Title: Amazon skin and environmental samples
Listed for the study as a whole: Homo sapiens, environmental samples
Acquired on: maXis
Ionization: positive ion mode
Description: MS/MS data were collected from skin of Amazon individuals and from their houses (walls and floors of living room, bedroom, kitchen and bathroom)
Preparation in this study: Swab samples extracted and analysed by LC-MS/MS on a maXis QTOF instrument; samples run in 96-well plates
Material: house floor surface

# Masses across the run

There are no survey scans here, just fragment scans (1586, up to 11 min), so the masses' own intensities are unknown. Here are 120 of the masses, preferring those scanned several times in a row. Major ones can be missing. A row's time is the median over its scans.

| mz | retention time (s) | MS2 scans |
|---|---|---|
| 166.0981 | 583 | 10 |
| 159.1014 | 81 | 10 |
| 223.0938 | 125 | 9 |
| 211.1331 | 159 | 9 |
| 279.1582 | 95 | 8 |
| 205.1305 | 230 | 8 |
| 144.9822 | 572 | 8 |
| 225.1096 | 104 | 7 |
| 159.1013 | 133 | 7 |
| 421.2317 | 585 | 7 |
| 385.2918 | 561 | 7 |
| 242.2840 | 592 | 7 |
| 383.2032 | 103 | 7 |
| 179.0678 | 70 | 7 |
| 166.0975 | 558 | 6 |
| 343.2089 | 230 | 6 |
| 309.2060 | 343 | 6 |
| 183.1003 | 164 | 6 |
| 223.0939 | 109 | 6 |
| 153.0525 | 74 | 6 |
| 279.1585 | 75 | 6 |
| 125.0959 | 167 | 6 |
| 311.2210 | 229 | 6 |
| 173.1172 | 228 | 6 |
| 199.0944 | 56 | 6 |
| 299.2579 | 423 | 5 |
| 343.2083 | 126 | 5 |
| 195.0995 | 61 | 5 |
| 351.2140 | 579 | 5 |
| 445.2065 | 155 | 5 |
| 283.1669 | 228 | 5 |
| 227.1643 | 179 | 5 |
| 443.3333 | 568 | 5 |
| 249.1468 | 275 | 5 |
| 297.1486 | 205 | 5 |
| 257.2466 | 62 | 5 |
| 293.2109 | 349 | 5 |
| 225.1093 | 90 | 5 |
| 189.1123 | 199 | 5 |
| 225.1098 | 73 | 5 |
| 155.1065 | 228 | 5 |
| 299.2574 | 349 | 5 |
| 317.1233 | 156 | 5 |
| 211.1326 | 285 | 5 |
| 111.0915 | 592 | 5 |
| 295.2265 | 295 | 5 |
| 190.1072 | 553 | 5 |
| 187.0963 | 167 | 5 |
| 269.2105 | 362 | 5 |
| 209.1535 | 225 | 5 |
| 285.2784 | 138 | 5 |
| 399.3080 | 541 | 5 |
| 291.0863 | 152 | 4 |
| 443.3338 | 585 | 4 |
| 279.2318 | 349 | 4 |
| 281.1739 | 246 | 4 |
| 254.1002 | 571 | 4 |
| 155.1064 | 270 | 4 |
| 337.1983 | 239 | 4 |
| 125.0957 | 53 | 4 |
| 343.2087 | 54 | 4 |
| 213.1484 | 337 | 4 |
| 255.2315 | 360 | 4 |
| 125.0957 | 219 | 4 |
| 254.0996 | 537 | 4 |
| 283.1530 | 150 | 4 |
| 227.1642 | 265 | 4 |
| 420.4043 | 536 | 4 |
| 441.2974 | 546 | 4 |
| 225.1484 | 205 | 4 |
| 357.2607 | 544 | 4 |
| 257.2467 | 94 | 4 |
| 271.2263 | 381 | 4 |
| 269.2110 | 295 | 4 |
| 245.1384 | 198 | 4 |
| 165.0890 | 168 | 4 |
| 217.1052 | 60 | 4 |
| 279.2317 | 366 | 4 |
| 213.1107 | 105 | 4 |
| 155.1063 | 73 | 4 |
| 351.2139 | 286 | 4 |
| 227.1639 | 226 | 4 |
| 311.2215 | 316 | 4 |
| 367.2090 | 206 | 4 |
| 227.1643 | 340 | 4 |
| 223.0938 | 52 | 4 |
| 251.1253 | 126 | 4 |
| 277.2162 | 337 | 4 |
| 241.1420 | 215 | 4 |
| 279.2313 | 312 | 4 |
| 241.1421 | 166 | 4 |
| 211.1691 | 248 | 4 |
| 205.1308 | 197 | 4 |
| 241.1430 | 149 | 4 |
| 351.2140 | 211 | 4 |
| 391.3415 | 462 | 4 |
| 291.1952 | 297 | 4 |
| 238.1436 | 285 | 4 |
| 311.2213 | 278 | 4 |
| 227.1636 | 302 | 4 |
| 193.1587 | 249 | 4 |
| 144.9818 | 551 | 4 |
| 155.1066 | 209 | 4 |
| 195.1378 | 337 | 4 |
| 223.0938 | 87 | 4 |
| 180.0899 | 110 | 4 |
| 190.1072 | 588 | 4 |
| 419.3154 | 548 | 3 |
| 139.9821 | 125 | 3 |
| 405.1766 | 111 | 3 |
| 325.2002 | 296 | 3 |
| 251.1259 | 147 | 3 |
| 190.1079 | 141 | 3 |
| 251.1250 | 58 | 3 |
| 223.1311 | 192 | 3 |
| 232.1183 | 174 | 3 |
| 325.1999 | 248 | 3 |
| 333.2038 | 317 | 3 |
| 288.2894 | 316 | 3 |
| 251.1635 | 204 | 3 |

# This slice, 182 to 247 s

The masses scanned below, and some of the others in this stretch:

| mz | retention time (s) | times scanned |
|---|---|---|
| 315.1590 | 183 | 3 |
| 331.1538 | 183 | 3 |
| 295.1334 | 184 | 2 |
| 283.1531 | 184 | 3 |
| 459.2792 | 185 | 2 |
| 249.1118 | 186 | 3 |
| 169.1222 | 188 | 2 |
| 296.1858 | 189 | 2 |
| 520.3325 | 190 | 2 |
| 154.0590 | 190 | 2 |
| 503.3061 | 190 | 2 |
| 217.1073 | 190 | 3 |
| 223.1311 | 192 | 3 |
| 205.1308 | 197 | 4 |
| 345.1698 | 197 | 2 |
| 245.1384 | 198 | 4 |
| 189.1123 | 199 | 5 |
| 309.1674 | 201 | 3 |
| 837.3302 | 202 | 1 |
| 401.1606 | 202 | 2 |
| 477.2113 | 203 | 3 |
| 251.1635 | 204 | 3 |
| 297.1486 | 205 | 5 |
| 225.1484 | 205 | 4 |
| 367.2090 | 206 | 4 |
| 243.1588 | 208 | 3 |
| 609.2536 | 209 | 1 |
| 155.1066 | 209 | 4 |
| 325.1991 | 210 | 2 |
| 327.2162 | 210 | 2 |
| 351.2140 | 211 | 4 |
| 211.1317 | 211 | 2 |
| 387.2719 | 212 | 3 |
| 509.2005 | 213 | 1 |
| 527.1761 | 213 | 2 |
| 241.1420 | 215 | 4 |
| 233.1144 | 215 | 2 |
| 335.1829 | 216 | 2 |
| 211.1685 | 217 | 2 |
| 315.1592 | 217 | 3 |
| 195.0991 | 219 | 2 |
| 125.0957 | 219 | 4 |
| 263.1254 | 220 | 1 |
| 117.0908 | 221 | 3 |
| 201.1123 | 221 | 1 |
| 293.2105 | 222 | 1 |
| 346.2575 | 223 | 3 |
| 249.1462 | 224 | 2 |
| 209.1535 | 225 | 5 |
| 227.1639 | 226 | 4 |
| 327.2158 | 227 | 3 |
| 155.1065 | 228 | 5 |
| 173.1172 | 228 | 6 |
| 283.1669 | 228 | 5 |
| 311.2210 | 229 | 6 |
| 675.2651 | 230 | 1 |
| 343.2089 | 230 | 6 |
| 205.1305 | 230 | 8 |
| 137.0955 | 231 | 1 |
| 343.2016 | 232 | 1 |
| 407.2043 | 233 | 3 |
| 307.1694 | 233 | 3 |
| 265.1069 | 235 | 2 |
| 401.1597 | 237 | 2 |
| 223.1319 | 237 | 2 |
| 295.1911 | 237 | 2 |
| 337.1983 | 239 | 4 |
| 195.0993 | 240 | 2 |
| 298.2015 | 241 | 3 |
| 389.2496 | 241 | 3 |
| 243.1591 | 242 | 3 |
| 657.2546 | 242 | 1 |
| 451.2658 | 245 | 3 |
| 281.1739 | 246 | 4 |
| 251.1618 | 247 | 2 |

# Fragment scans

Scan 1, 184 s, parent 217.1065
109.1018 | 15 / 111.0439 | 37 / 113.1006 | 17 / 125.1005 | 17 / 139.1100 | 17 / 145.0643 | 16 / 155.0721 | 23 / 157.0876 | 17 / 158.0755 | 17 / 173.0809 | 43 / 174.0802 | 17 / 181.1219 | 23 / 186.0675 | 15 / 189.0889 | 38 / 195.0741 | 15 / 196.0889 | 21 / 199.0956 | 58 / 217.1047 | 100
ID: Mass differences fit H2O to 199.0956. Small ions: 109.1018 C8H13+. No confident formula. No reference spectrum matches.

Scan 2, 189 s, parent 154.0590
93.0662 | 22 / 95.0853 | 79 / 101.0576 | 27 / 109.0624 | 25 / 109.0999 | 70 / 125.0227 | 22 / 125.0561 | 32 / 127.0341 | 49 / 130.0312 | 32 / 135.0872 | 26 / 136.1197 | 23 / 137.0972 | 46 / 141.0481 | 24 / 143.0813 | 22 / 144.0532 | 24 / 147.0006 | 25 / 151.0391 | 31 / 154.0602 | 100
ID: No confident formula. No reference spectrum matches.

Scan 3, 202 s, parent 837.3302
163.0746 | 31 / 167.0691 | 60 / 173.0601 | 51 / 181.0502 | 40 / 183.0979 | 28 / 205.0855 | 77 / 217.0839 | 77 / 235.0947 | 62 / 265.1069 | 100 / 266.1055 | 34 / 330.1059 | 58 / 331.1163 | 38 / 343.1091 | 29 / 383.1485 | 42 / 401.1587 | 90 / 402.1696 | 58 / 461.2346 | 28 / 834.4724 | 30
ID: Ion formula probably C44H53O16+. Another ion of the same compound would help confirm this.

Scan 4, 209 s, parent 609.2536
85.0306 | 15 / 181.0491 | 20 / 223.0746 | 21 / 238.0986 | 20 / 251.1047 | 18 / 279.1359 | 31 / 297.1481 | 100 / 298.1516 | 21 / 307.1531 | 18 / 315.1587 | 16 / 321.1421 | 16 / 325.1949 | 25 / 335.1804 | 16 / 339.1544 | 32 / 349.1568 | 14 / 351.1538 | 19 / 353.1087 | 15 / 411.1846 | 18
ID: Ion C30H41O13+, likely [M+H]+ of C30H40O13; structure open. This scan alone may not settle the call. (p = 0.90).
Peak formulas, by exact mass:
- 181.0491 C9H9O4+
- 223.0746 C15H11O2+
- 238.0986 C16H14O2+•
- 297.1481 C19H21O3+
- 307.1531 C17H23O5+
- 315.1587 C19H23O4+
- 325.1949 C25H25+
- 353.1087 C13H21O11+
- 411.1846 C17H31O11+

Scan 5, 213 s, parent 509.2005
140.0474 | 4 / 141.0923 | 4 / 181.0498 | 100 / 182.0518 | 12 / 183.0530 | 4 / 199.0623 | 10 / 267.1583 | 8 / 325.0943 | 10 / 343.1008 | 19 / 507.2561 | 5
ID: Ion formula probably C25H33O11+. This scan alone may not settle the call. (p = 0.84).
Peak formulas, by exact mass:
- 181.0498 C9H9O4+
- 267.1583 C15H23O4+
- 343.1008 C15H19O9+

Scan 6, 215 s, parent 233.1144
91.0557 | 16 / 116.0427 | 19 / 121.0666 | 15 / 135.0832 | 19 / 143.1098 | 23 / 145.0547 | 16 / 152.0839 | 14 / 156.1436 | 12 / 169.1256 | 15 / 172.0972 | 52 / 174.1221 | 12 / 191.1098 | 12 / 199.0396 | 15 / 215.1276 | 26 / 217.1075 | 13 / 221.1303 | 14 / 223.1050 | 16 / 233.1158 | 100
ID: Ion formula probably C12H18NaO3+. Another ion of the same compound would help confirm this. Some main peaks are unassigned, so the spectrum may be mixed.

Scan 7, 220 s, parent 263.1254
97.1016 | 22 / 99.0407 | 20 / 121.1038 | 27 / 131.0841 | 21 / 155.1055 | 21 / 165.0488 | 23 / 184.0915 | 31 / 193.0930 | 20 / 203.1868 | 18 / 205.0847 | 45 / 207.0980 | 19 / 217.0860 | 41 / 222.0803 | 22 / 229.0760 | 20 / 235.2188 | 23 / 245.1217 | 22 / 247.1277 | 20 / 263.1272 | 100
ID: Ion formula probably C13H20NaO4+. Another ion of the same compound would help confirm this.

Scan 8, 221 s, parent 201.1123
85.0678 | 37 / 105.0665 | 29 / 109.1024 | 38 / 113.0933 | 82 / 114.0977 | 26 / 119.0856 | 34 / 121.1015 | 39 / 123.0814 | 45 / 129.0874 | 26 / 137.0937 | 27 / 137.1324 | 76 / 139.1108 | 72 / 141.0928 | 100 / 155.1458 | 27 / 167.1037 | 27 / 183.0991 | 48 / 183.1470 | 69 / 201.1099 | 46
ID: Ion formula probably C10H17O4+. Some main peaks are unassigned, so the spectrum may be mixed.

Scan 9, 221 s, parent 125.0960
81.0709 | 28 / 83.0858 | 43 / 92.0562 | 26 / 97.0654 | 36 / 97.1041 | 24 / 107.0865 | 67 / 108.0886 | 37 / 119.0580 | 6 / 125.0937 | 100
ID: Mass differences fit H2O to 107.0865, C2H4 to 97.0654, C2H2O to 83.0858. Small ions: 107.0865 C8H11+, 97.0654 C6H9O+, 83.0858 C6H11+, 81.0709 C6H9+. No confident formula. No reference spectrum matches.

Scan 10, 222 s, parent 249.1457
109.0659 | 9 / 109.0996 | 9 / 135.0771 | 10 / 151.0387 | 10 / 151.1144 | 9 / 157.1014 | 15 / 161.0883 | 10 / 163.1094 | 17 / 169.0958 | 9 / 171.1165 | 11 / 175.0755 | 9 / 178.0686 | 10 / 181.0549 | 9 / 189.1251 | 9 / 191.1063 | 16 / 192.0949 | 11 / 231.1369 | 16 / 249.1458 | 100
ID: Ion formula probably C13H22NaO3+. This scan alone may not settle the call.

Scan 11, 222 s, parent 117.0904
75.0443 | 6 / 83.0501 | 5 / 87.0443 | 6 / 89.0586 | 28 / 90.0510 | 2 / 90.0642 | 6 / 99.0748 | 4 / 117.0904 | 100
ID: The ion is C6H13O2+. This scan alone may not settle the call.

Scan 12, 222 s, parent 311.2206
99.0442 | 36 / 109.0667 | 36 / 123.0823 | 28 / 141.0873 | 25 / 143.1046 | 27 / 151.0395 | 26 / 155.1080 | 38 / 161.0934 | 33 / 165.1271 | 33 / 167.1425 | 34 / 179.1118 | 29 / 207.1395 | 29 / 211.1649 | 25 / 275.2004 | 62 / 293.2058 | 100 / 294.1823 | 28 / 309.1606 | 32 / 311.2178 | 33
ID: Ion formula probably C18H31O4+.

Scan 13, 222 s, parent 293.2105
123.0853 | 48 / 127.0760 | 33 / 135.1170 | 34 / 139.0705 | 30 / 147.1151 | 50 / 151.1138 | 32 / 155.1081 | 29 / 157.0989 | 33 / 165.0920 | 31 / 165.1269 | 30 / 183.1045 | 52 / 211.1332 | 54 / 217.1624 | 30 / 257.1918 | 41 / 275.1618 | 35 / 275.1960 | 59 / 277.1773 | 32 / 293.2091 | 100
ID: The ion is C18H29O3+. This scan alone may not settle the call. Some main peaks are unassigned, so the spectrum may be mixed.

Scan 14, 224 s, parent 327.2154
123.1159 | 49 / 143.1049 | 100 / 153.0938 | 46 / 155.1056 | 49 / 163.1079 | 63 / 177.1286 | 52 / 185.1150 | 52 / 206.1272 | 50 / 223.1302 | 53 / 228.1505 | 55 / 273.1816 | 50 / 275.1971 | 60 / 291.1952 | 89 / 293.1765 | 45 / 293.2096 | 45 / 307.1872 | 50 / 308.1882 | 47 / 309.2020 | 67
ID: Ion formula probably C18H31O5+. This scan alone may not settle the call.

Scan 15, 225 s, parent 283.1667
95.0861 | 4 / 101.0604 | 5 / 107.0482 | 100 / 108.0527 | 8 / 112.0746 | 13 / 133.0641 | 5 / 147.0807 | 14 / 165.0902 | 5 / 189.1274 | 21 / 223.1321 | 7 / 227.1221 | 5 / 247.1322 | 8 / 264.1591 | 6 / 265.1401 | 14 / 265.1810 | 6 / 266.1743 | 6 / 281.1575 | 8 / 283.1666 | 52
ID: Formula candidates: C14H23N2O4+, score 0.11. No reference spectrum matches.

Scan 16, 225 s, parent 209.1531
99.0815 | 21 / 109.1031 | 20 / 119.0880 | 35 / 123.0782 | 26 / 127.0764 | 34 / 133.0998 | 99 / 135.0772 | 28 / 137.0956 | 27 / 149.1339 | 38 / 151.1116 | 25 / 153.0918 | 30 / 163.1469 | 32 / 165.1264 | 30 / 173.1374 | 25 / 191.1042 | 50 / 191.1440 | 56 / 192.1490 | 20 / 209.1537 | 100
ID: The ion is C13H21O2+.

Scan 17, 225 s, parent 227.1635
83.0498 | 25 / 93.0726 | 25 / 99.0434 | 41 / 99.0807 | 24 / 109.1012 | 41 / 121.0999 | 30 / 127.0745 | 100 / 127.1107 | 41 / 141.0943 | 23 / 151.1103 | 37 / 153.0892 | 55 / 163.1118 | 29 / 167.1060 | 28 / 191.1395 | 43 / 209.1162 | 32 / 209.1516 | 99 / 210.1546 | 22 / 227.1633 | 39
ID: Ion formula probably C13H23O3+.

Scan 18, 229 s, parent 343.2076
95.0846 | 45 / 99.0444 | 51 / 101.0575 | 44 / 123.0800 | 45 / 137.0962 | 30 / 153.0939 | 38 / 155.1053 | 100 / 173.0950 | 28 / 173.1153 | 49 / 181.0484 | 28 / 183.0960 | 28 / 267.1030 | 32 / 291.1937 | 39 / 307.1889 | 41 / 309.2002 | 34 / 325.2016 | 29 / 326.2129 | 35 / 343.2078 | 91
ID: Small ions: 99.0444 C5H7O2+. No confident formula. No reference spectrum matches.

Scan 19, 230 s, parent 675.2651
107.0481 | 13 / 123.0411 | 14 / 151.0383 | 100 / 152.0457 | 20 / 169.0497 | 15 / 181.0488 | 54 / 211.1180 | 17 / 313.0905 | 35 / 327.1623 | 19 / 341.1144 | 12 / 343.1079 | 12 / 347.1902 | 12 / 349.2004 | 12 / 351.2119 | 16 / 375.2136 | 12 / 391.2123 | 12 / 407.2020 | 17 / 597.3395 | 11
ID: Ion formula probably C34H43O14+. (p = 0.81).
Peak formulas, by exact mass:
- 151.0383 C8H7O3+
- 169.0497 C8H9O4+
- 181.0488 C9H9O4+
- 211.1180 C8H19O6+
- 313.0905 C14H17O8+
- 349.2004 C20H29O5+
- 351.2119 C27H27+
- 391.2123 C22H31O6+
Chance of each structure for C34H42O14 [M+H]+:
- 0.19 COc1cc(CC(CO)C(CO)Cc2ccc(OC3OC(COC(=O)c4ccc(O)c(OC)c4)C(O)C(O)C3O)c(OC)c2)ccc1O
- 0.03 COc1ccc(C(=O)OCC2OC(Oc3ccc(CC(CO)C(CO)Cc4ccc(O)c(OC)c4)cc3OC)C(O)C(O)C2O)c(O)c1 (in silico)
- 0.78 something else

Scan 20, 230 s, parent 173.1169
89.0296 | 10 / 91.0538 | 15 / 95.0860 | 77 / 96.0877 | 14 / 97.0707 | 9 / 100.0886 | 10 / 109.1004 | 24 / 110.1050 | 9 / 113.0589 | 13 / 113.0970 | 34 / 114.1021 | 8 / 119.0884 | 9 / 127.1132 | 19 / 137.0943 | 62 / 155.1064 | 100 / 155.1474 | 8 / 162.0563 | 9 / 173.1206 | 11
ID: Ion C9H17O3+, likely [M+H]+ of C9H16O3; structure open. (p = 0.89).
Peak formulas, by exact mass:
- 91.0538 C7H7+
- 95.0860 C7H11+ (loss of C2H6O3)
- 109.1004 C8H13+ (loss of CH2O2 + H2O)
- 113.0589 C6H9O2+ (loss of C3H8O)
- 113.0970 C7H13O+ (loss of C2H4O2)
- 155.1064 C9H15O2+ (loss of H2O)

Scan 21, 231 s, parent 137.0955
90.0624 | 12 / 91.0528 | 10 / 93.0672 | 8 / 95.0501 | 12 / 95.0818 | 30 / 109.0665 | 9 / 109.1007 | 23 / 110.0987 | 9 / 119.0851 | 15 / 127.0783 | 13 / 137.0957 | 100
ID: Comes out with scan 20, and the two masses fit one molecule, C9H16O3, as [M+H]+ there and [M+H-2H2O]+ here. That would make the ion C9H13O+.

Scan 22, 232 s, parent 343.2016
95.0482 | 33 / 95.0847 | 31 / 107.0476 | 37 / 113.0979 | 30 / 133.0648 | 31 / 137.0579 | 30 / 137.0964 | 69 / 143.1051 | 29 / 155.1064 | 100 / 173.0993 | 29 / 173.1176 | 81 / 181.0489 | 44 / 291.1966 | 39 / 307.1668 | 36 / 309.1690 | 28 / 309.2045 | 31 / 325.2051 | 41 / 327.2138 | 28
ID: Ion formula probably C20H27N2O3+.

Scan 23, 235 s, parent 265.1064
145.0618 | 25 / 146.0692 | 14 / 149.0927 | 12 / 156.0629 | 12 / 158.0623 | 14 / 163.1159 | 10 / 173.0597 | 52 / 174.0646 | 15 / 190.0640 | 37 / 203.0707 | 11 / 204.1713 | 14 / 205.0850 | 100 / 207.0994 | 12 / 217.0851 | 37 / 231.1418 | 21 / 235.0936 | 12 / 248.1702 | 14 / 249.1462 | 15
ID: Ion formula probably C14H17O5+.

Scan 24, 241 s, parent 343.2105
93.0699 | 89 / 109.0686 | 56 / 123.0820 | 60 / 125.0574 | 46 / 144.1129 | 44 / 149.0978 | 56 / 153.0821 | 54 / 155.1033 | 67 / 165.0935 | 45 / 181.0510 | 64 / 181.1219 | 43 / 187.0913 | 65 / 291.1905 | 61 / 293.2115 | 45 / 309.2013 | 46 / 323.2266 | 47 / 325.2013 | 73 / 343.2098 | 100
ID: Ion formula probably C18H31O6+. This scan alone may not settle the call. Some main peaks are unassigned, so the spectrum may be mixed.

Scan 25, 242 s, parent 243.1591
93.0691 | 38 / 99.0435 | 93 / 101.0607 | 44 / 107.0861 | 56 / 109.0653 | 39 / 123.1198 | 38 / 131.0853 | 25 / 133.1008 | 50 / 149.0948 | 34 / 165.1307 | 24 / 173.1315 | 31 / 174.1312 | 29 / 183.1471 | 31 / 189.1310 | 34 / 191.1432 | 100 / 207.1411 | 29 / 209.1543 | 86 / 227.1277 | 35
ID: Ion formula probably C13H23O4+.

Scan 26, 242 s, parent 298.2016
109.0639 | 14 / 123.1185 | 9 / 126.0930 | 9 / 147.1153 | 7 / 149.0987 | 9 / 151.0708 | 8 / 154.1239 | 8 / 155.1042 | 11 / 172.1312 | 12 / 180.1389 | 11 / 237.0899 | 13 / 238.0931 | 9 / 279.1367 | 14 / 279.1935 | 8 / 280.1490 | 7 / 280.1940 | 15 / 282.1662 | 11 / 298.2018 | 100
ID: Ion C16H28NO4+, likely [M+H]+ of C16H27NO4; structure open.

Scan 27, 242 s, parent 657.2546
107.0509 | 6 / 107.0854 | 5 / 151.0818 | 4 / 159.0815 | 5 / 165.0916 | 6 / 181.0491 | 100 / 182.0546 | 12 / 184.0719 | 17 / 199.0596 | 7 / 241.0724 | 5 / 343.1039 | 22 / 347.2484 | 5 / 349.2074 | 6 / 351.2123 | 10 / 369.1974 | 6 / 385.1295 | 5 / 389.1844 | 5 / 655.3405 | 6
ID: Ion formula probably C34H41O13+. This scan alone may not settle the call. (p = 0.79).
Peak formulas, by exact mass:
- 107.0854 C8H11+
- 159.0815 C11H11O+
- 165.0916 C10H13O2+
- 181.0491 C9H9O4+
- 199.0596 C9H11O5+
- 343.1039 C15H19O9+
- 351.2123 C27H27+
- 385.1295 C21H21O7+

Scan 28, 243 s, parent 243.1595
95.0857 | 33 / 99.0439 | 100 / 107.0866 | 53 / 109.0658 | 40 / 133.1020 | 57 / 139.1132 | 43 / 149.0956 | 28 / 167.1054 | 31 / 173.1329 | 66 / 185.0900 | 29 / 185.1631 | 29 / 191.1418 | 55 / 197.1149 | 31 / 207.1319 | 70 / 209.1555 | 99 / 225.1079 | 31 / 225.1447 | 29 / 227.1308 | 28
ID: Ion formula probably C13H23O4+.

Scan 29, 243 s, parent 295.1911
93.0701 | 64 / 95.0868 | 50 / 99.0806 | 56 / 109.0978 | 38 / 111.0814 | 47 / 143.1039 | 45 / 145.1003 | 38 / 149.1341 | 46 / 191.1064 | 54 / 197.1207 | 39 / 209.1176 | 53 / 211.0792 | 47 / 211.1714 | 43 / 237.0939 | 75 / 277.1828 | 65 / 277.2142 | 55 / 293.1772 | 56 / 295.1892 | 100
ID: The ion is C17H27O4+. This scan alone may not settle the call.

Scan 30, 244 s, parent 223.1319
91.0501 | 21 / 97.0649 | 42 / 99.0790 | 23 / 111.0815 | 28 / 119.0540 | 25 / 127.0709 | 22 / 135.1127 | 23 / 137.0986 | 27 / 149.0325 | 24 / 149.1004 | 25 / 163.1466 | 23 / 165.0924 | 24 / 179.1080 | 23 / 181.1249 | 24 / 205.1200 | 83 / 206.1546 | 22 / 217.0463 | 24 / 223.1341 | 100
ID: Ion formula probably C13H19O3+. This scan alone may not settle the call.

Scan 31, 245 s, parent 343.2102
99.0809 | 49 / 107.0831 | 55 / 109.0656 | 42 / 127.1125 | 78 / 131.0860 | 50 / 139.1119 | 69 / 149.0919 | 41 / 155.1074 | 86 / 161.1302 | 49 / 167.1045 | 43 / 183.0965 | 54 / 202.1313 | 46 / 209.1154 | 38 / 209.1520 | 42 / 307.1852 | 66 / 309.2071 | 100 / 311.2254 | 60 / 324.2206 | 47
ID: Ion formula probably C18H31O6+. This scan alone may not settle the call.

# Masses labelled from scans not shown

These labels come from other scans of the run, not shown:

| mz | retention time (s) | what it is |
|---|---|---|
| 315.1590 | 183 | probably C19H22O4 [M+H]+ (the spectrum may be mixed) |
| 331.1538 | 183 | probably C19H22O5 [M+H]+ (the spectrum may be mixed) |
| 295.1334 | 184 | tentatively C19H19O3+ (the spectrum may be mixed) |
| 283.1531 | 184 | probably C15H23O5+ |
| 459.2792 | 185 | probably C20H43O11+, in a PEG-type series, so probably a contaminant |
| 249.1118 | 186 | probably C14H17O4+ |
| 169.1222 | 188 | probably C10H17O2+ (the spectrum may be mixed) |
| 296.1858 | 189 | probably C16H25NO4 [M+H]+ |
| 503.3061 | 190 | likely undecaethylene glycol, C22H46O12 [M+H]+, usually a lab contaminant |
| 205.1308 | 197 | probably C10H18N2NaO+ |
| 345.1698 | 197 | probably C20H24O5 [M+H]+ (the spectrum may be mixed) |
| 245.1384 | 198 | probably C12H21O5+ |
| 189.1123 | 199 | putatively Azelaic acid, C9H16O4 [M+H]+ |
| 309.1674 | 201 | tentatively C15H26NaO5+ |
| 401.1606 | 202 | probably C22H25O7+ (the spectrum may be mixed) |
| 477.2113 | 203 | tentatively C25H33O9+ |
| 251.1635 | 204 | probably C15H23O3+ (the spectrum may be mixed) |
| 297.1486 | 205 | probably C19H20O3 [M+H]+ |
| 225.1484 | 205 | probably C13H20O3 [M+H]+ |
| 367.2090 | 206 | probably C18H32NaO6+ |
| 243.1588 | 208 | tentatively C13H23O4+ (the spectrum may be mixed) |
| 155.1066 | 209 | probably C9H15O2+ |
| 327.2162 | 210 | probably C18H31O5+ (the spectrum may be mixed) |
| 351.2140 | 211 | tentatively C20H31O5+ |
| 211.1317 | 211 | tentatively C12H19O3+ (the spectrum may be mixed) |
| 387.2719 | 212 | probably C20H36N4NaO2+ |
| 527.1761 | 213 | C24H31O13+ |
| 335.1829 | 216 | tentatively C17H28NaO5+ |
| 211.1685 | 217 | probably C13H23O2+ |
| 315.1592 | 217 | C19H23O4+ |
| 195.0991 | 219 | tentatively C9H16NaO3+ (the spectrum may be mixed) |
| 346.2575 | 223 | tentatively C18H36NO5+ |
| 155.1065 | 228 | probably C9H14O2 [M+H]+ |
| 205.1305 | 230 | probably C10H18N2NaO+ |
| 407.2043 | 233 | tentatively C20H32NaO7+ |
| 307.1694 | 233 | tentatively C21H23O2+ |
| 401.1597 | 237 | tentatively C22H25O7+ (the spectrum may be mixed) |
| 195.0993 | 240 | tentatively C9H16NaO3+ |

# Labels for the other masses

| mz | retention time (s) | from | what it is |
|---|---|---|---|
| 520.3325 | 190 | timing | probably [M+NH4]+ of the molecule that gives 503.3061 (likely undecaethylene glycol), usually a lab contaminant |
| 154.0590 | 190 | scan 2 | unassigned |
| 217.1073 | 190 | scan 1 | unassigned |
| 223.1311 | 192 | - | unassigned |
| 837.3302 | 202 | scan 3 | tentatively C44H53O16+ |
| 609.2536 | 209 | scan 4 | probably C30H40O13 [M+H]+ |
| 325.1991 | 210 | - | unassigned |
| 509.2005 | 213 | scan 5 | tentatively C25H33O11+ |
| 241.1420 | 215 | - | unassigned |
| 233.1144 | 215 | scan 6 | tentatively C12H18NaO3+ (the spectrum may be mixed) |
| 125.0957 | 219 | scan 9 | unassigned |
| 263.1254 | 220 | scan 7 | tentatively C13H20NaO4+ |
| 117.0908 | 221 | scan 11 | probably C6H13O2+ |
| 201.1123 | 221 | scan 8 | tentatively C10H17O4+ (the spectrum may be mixed) |
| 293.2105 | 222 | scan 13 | probably C18H29O3+ (the spectrum may be mixed) |
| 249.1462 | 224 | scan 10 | tentatively C13H22NaO3+ |
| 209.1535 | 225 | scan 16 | probably C13H21O2+ |
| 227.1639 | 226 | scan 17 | tentatively C13H23O3+ |
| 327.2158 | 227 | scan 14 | tentatively C18H31O5+ |
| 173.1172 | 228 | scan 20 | probably C9H16O3 [M+H]+ |
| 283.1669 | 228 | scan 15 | unassigned |
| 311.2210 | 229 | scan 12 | tentatively C18H31O4+ |
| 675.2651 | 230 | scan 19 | tentatively C34H43O14+ |
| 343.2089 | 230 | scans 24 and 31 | tentatively C18H31O6+ (the spectrum may be mixed) |
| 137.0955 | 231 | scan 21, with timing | probably [M+H-2H2O]+ of the molecule that gives 173.1172 (C9H16O3) |
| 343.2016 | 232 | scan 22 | tentatively C20H27N2O3+ |
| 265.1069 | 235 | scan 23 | tentatively C14H17O5+ |
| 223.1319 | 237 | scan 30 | tentatively C13H19O3+ |
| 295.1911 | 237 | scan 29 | probably C17H27O4+ |
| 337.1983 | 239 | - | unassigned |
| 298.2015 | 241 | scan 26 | probably C16H27NO4 [M+H]+ |
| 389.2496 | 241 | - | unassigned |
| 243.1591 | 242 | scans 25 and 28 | tentatively C13H23O4+ |
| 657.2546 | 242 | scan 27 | tentatively C34H41O13+ |
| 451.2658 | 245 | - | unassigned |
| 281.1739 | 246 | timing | probably [M+H-NH3]+ of the molecule that gives 298.2015 (C16H27NO4) |
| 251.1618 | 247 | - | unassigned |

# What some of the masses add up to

- At 190 s, 2 masses probably come from one molecule, likely undecaethylene glycol (C22H46O12), usually a lab contaminant: 503.3061 [M+H]+ and 520.3325 [M+NH4]+.
- At 228 s, 2 masses probably come from one molecule, C9H16O3: 173.1172 [M+H]+ and 137.0955 [M+H-2H2O]+.
- At 241 s, 2 masses probably come from one molecule, C16H27NO4: 298.2015 [M+H]+ and 281.1739 [M+H-NH3]+.